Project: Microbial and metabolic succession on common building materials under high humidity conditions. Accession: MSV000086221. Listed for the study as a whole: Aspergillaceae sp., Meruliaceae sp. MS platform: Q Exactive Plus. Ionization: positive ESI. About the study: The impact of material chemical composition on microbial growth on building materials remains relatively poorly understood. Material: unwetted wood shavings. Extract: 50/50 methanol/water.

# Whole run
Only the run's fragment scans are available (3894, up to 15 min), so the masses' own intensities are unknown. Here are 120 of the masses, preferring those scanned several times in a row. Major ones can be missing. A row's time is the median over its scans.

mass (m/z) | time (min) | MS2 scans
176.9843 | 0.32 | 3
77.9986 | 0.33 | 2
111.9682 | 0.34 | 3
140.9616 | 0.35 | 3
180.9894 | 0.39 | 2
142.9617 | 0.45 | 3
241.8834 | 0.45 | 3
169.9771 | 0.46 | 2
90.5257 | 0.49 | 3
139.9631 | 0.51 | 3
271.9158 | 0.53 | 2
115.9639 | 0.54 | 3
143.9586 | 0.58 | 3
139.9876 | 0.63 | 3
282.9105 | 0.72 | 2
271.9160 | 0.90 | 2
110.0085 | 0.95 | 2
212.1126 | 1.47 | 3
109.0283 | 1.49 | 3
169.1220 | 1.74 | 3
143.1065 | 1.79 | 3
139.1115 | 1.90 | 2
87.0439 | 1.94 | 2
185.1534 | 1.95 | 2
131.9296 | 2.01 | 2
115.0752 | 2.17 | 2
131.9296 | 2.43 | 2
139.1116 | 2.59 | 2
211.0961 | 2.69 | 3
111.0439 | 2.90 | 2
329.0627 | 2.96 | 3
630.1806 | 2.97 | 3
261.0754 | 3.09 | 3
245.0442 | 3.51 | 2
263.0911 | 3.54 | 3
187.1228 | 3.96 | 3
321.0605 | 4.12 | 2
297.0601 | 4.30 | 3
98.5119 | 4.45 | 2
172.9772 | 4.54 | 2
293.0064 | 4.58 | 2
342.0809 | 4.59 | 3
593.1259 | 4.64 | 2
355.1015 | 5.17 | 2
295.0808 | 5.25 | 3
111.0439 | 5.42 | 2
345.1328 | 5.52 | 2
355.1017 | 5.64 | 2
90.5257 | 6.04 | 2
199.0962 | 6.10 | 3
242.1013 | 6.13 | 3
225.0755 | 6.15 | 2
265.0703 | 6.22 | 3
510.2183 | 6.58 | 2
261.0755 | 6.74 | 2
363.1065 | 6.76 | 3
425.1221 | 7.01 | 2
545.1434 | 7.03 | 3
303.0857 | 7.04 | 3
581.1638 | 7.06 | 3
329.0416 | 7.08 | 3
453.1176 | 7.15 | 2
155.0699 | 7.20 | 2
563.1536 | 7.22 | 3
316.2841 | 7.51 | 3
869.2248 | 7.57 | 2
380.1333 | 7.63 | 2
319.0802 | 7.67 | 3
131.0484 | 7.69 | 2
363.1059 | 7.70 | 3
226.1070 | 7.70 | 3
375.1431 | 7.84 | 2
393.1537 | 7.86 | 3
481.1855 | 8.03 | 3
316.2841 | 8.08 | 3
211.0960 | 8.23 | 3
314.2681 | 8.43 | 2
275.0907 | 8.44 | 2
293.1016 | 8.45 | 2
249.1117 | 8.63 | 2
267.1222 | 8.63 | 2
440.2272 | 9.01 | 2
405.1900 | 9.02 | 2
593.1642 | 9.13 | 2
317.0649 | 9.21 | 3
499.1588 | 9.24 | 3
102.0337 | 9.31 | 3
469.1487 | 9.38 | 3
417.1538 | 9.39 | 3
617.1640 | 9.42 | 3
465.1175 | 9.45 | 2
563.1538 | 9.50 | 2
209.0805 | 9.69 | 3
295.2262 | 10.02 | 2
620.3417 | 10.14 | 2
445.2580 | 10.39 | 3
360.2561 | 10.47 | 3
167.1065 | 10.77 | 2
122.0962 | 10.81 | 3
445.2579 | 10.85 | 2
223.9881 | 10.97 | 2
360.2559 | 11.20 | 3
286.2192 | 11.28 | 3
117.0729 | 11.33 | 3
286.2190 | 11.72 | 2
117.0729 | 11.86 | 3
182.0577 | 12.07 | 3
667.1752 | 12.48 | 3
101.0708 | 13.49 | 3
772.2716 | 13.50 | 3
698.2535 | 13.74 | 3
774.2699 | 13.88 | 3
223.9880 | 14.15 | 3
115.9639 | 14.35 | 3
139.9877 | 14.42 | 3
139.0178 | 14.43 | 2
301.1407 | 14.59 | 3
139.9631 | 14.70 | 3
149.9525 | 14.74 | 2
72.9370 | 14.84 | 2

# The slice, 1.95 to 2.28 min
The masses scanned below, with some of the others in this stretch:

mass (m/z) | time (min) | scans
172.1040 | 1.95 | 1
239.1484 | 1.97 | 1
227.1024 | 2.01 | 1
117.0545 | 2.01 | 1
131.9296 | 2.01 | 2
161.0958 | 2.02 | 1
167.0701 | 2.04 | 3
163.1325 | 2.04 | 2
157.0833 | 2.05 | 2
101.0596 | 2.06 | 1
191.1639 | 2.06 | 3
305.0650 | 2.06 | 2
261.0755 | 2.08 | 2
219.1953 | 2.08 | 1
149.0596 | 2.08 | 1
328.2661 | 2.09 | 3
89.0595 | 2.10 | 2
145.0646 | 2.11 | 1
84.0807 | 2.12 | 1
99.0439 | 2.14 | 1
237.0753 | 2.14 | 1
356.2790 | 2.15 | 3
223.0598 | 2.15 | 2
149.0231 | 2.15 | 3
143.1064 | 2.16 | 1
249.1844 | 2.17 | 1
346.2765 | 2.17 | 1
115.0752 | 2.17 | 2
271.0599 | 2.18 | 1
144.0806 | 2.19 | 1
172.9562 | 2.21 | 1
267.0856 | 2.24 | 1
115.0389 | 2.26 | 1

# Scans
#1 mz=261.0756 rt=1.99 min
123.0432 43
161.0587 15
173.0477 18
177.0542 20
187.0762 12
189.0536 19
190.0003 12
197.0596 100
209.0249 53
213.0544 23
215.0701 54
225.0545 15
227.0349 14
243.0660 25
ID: Composition C14H13O5+; not identified further. Confidence 1.00.
Peaks:
  123.0432 = C7H7O2+
  161.0587 = C10H9O2+
  177.0542 = C10H9O3+ (C4H4O2 lost)
  189.0536 = C11H9O3+ (C3H4O2 lost)
  197.0596 = C13H9O2+ (CH2O2 + H2O lost)
  213.0544 = C13H9O3+ (CH4O2 lost)
  215.0701 = C13H11O3+ (CH2O2 lost)
  225.0545 = C14H9O3+ (2 H2O lost)
Chance of each structure for C14H12O5 [M+H]+:
  5-[(E)-2-(3,5-dihydroxyphenyl)ethenyl]benzene-1,2,3-triol, Oc1cc(O)cc(C=Cc2cc(O)c(O)c(O)c2)c1: 0.06
  5-[(Z)-2-(3,5-dihydroxyphenyl)ethenyl]benzene-1,2,4-triol, Oc1cc(O)cc(C=Cc2cc(O)c(O)cc2O)c1: 0.05
  something else: 0.89

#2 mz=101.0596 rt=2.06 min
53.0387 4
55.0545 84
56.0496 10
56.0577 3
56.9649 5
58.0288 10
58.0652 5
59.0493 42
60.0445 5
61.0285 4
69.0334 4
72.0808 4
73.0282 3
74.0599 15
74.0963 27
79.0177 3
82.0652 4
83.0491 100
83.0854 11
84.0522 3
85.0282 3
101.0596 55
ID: Composition C5H9O2+; not identified further. May be an in-source fragment. Confidence 1.00.
Peaks:
  53.0387 = C4H5+ (CH4O2 lost)
  55.0545 = C4H7+ (CH2O2 lost)
  59.0493 = C3H7O+ (C2H2O lost)
  69.0334 = C4H5O+ (CH4O lost)
  83.0491 = C5H7O+ (H2O lost)
  101.0596 = precursor

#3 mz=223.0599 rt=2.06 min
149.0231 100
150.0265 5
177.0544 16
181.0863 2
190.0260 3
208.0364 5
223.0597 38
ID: Ion C11H11O5+, likely [M+H]+ of C11H10O5; structure open. Confidence 0.93.
Peaks:
  149.0231 = C8H5O3+ (C3H6O2 lost)
  177.0544 = C10H9O3+ (CH2O2 lost)
  223.0597 = precursor
Chance of each structure for C11H10O5 [M+H]+:
  ethyl 2-(1,3-benzodioxol-5-yl)-2-oxoacetate, CCOC(=O)C(=O)c1ccc2c(c1)OCO2: 0.05
  2-(2-oxopropoxycarbonyl)benzoic acid, CC(=O)COC(=O)c1ccccc1C(=O)O: 0.04
  2-(oxiran-2-ylmethoxycarbonyl)benzoic acid, O=C(O)c1ccccc1C(=O)OCC1CO1: 0.03
  something else: 0.88

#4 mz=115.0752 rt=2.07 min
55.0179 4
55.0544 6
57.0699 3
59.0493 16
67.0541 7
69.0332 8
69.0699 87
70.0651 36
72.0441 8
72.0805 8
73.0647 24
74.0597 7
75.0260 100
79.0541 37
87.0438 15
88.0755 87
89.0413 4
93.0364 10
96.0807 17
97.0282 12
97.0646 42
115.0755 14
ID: Precursor loses H2O to 97.0646, 2 H2O to 79.0541, C2H2O to 73.0647, CH2O2 to 69.0699. Small ions: 97.0646 C6H9O+, 87.0438 C4H7O2+, 74.0597 C3H8NO+, 73.0647 C4H9O+, 72.0441 C3H6NO+, 70.0651 C4H8N+, 69.0699 C5H9+, 69.0332 C4H5O+, 67.0541 C5H7+, 59.0493 C3H7O+, 55.0544 C4H7+. No confident formula. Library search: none.

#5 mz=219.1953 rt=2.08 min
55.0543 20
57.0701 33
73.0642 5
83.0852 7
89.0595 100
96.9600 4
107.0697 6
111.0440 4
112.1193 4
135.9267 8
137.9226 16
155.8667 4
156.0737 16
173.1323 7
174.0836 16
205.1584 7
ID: Ion C12H27O3+, likely [M+H]+ of C12H26O3; structure open. Confidence 0.96. Likely class: Organooxygen compounds.
Peaks:
  55.0543 = C4H7+
  57.0701 = C4H9+
  73.0642 = C4H9O+
  83.0852 = C6H11+
  107.0697 = C4H11O3+

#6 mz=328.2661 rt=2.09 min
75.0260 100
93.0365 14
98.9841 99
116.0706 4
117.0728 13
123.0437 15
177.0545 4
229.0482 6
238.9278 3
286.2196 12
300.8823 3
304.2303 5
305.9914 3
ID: Precursor loses C3H6 to 286.2196. Small ions: 123.0437 C7H7O2+. No confident formula. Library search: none.

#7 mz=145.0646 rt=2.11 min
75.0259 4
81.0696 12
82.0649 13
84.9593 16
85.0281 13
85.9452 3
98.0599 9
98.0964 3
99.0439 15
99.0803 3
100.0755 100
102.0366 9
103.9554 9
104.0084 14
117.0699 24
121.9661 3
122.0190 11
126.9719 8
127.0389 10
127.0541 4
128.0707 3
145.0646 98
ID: Best ion formula, uncertain: C10H9O+. A better scan would help confirm this.

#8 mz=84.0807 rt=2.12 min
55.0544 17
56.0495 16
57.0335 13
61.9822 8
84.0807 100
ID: Ion C5H10N+, likely [M+H]+ of C5H9N; structure open. Confidence 0.89.
Peaks:
  55.0544 = C4H7+ (CH3N lost)
  56.0495 = C3H6N+ (C2H4 lost)
  84.0807 = precursor
Chance of each structure for C5H9N [M+H]+:
  2-methyl-1-azabicyclo[1.1.1]pentane, CC1C2CN1C2: 0.37
  1,2,3,6-Tetrahydropyridine, C1=CCNCC1: 0.17
  2-Methylbutyronitrile, CCC(C)C#N: 0.09
  something else: 0.37

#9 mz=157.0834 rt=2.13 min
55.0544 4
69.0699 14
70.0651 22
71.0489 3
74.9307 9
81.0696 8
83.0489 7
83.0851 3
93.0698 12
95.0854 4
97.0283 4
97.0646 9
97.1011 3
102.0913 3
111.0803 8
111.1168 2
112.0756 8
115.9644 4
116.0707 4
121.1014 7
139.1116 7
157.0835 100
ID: Small ions: 116.0707 C5H10NO2+, 112.0756 C6H10NO+, 97.0283 C5H5O2+, 83.0489 C5H7O+. No confident formula. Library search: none.

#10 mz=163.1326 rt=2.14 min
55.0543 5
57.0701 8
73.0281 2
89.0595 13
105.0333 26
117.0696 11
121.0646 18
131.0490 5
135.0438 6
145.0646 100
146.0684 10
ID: Ion C8H19O3+, likely [M+H]+ of C8H18O3; structure open. Much of the strong signal is not assigned to this ion.

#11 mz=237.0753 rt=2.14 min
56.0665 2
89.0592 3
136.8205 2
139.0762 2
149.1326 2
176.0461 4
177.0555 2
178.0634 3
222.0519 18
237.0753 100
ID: Composition C12H13O5+; not identified further. Confidence 0.98.
Peaks:
  89.0592 = C4H9O2+
  176.0461 = C10H8O3+•
  222.0519 = C11H10O5+•
  237.0753 = precursor
Chance of each structure for C12H12O5 [M+H]+:
  Stellatin, COc1cc2oc(C)cc(=O)c2c(O)c1OC: 0.20
  6,7,8-trimethoxychromen-2-one, COc1cc2ccc(=O)oc2c(OC)c1OC: 0.11
  4,6-dimethoxy-3-methyl-1-benzofuran-2-carboxylic acid, COc1cc(OC)c2c(C)c(C(=O)O)oc2c1: 0.06
  COc1c(O)c(C)c2oc(C)cc(=O)c2c1O: 0.04
  something else: 0.59

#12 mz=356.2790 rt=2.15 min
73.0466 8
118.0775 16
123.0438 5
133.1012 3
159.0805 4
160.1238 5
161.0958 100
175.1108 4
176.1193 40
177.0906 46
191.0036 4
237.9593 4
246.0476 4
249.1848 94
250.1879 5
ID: Tentatively 1,4-bis(2-tert-butylperoxypropan-2-yl)benzene, CC(C)(C)OOC(C)(C)c1ccc(C(C)(C)OOC(C)(C)C)cc1 (C20H34O4, [M+NH4]+). Confidence 0.57.
Peaks:
  118.0775 = C9H10+•
  123.0438 = C7H7O2+
  161.0958 = C11H13O+
  175.1108 = C12H15O+
  176.1193 = C12H16O+•
  177.0906 = C11H13O2+
Chance of each structure for C20H34O4 [M+NH4]+:
  1,4-bis(2-tert-butylperoxypropan-2-yl)benzene, CC(C)(C)OOC(C)(C)c1ccc(C(C)(C)OOC(C)(C)C)cc1: 0.57
  something else: 0.43

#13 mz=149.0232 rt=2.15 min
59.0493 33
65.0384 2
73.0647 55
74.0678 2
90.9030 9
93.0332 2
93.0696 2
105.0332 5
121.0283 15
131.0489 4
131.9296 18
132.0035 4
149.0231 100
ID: Composition C8H5O3+; not identified further. May be an in-source fragment.

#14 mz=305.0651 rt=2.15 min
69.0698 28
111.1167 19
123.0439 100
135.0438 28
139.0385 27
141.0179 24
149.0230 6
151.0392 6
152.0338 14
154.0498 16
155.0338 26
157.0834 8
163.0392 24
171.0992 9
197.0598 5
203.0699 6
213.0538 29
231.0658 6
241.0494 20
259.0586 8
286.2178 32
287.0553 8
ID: Ion C15H13O7+, likely [M+H]+ of C15H12O7; structure open. Confidence 0.82.
Peaks:
  123.0439 = C7H7O2+
  135.0438 = C8H7O2+
  139.0385 = C7H7O3+
  141.0179 = C6H5O4+
  149.0230 = C8H5O3+
  151.0392 = C8H7O3+
  155.0338 = C7H7O4+
  163.0392 = C9H7O3+
  197.0598 = C13H9O2+
  203.0699 = C12H11O3+
  213.0538 = C13H9O3+ (C2H4O4 lost)
  231.0658 = C13H11O4+ (C2H2O3 lost)
  241.0494 = C14H9O4+ (CH2O2 + H2O lost)
  259.0586 = C14H11O5+ (CH2O2 lost)
  287.0553 = C15H11O6+ (H2O lost)

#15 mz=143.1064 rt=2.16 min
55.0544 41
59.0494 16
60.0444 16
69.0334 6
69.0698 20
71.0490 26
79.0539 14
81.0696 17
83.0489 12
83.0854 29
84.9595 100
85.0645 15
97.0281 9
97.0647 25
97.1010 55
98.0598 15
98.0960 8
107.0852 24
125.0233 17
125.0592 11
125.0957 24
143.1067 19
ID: Ion C8H15O2+, likely [M+H]+ of C8H14O2; structure open. Confidence 0.89.
Peaks:
  55.0544 = C4H7+ (C4H8O2 lost)
  59.0494 = C3H7O+ (C5H8O lost)
  69.0334 = C4H5O+ (C4H10O lost)
  69.0698 = C5H9+ (C3H6O2 lost)
  71.0490 = C4H7O+ (C4H8O lost)
  79.0539 = C6H7+
  81.0696 = C6H9+ (C2H6O2 lost)
  83.0489 = C5H7O+ (C3H8O lost)
  83.0854 = C6H11+ (C2H4O2 lost)
  85.0645 = C5H9O+ (C3H6O lost)
  97.0647 = C6H9O+ (C2H6O lost)
  97.1010 = C7H13+ (CH2O2 lost)
  107.0852 = C8H11+ (2 H2O lost)
  125.0957 = C8H13O+ (H2O lost)
  143.1067 = precursor

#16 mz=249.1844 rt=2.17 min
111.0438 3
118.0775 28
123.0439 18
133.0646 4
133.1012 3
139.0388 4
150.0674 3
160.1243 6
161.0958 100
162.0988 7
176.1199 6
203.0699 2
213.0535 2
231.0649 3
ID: Composition C16H25O2+; not identified further. May be an in-source fragment. Confidence 0.99.
Peaks:
  118.0775 = C9H10+•
  123.0439 = C7H7O2+
  133.0646 = C9H9O+
  161.0958 = C11H13O+ (C5H12O lost)

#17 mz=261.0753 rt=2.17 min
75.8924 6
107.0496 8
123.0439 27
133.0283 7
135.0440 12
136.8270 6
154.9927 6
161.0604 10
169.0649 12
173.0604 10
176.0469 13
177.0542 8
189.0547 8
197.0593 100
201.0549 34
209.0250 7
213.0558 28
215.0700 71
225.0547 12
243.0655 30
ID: Composition C14H13O5+; not identified further. Confidence 1.00.
Peaks:
  107.0496 = C7H7O+
  123.0439 = C7H7O2+
  133.0283 = C8H5O2+
  135.0440 = C8H7O2+
  161.0604 = C10H9O2+
  169.0649 = C12H9O+ (C2H4O4 lost)
  176.0469 = C10H8O3+•
  177.0542 = C10H9O3+ (C4H4O2 lost)
  189.0547 = C11H9O3+ (C3H4O2 lost)
  197.0593 = C13H9O2+ (CH2O2 + H2O lost)
  201.0549 = C12H9O3+ (C2H4O2 lost)
  215.0700 = C13H11O3+ (CH2O2 lost)
  225.0547 = C14H9O3+ (2 H2O lost)
  243.0655 = C14H11O4+ (H2O lost)

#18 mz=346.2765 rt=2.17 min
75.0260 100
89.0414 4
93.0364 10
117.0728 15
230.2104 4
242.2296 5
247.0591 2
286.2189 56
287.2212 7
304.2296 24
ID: Precursor loses C3H6 to 304.2296. Tentative formulas, best first: C19H40NO2S+ 0.64. The first would be C19H39NO2S as [M+H]+. Assuming C19H40NO2S+: fragments: 304.2296 C16H34NO2S+, 286.2189 C16H32NOS+, 117.0728 C6H13S+, 93.0364 C3H9OS+, 89.0414 C4H9S+, 75.0260 C3H7S+. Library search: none.

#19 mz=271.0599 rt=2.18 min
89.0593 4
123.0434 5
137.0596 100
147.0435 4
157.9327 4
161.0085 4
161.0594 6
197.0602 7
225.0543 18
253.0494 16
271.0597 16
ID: Composition C15H11O5+; not identified further.

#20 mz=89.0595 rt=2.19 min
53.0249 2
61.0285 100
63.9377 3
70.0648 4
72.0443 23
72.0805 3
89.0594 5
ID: Composition C4H9O2+; not identified further. May be an in-source fragment. Confidence 0.98.
Peaks:
  61.0285 = C2H5O2+ (C2H4 lost)
  89.0594 = precursor

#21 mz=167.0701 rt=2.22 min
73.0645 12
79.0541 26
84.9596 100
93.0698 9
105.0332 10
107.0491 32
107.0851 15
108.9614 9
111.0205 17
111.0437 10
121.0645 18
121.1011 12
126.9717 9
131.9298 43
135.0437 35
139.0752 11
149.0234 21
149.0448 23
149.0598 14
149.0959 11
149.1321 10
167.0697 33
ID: Ion C9H11O3+, likely [M+H]+ of C9H10O3; structure open. Much of the strong signal is not assigned to this ion.

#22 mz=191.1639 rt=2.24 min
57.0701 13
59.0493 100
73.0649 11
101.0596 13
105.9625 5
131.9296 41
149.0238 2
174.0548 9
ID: Ion C10H23O3+, likely [M+H]+ of C10H22O3; structure open. Confidence 0.96. Likely class: Organooxygen compounds.
Peaks:
  57.0701 = C4H9+
  59.0493 = C3H7O+
  73.0649 = C4H9O+
  101.0596 = C5H9O2+
Chance of each structure for C10H22O3 [M+H]+:
  1-(1-butoxypropoxy)propan-1-ol, CCCCOC(CC)OC(O)CC: 0.05
  3-(3-butoxypropoxy)propan-1-ol, CCCCOCCCOCCCO (in silico): 0.04
  1-(1-butoxypropan-2-yloxy)propan-2-ol, CCCCOCC(C)OCC(C)O: 0.03
  something else: 0.88

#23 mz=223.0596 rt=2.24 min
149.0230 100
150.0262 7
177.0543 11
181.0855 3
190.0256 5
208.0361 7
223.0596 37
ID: Ion C11H11O5+, likely [M+H]+ of C11H10O5; structure open. Confidence 0.94.
Peaks:
  149.0230 = C8H5O3+ (C3H6O2 lost)
  177.0543 = C10H9O3+ (CH2O2 lost)
  223.0596 = precursor
Chance of each structure for C11H10O5 [M+H]+:
  ethyl 2-(1,3-benzodioxol-5-yl)-2-oxoacetate, CCOC(=O)C(=O)c1ccc2c(c1)OCO2: 0.05
  2-(2-oxopropoxycarbonyl)benzoic acid, CC(=O)COC(=O)c1ccccc1C(=O)O: 0.04
  2-(oxiran-2-ylmethoxycarbonyl)benzoic acid, O=C(O)c1ccccc1C(=O)OCC1CO1: 0.03
  something else: 0.88

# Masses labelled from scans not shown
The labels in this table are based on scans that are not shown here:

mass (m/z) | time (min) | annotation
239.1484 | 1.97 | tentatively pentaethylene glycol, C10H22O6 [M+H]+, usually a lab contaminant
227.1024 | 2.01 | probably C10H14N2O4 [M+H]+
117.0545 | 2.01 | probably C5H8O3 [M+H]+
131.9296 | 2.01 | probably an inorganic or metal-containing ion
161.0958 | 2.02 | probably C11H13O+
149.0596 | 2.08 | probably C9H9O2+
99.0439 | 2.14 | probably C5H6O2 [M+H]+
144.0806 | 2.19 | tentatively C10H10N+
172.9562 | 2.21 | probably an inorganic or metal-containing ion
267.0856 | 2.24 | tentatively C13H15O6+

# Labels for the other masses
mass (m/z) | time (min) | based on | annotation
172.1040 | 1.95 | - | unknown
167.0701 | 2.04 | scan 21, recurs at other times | probably C9H10O3 [M+H]+ (the spectrum may be mixed) (perhaps background, or a peak's tail)
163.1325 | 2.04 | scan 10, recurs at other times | probably C8H18O3 [M+H]+ (the spectrum may be mixed) (perhaps background, or a peak's tail)
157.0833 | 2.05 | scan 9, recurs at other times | unknown (perhaps background, or a peak's tail)
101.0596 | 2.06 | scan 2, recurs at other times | C5H9O2+ (perhaps background, or a peak's tail)
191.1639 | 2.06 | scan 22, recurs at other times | probably C10H22O3 [M+H]+ (perhaps background, or a peak's tail)
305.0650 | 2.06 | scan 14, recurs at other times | probably C15H12O7 [M+H]+ (perhaps background, or a peak's tail)
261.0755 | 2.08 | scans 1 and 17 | C14H13O5+
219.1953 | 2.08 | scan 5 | probably C12H26O3 [M+H]+
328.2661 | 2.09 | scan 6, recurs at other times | unknown (perhaps background, or a peak's tail)
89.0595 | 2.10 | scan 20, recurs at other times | C4H9O2+ (perhaps background, or a peak's tail)
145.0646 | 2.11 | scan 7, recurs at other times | tentatively C10H9O+ (perhaps background, or a peak's tail)
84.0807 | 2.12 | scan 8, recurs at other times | probably C5H9N [M+H]+ (perhaps background, or a peak's tail)
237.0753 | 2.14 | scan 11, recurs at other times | C12H13O5+ (perhaps background, or a peak's tail)
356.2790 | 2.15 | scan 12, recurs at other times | tentatively 1,4-bis(2-tert-butylperoxypropan-2-yl)benzene, C20H34O4 [M+NH4]+, usually a lab contaminant (perhaps background, or a peak's tail)
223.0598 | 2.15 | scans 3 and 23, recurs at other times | probably C11H10O5 [M+H]+ (perhaps background, or a peak's tail)
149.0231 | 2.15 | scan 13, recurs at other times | probably C8H5O3+ (perhaps background, or a peak's tail)
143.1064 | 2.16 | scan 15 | probably C8H14O2 [M+H]+
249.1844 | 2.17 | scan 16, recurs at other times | C16H25O2+ (perhaps background, or a peak's tail)
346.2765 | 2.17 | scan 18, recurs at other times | unknown (perhaps background, or a peak's tail)
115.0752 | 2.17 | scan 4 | unknown
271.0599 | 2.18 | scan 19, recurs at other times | probably C15H11O5+ (perhaps background, or a peak's tail)
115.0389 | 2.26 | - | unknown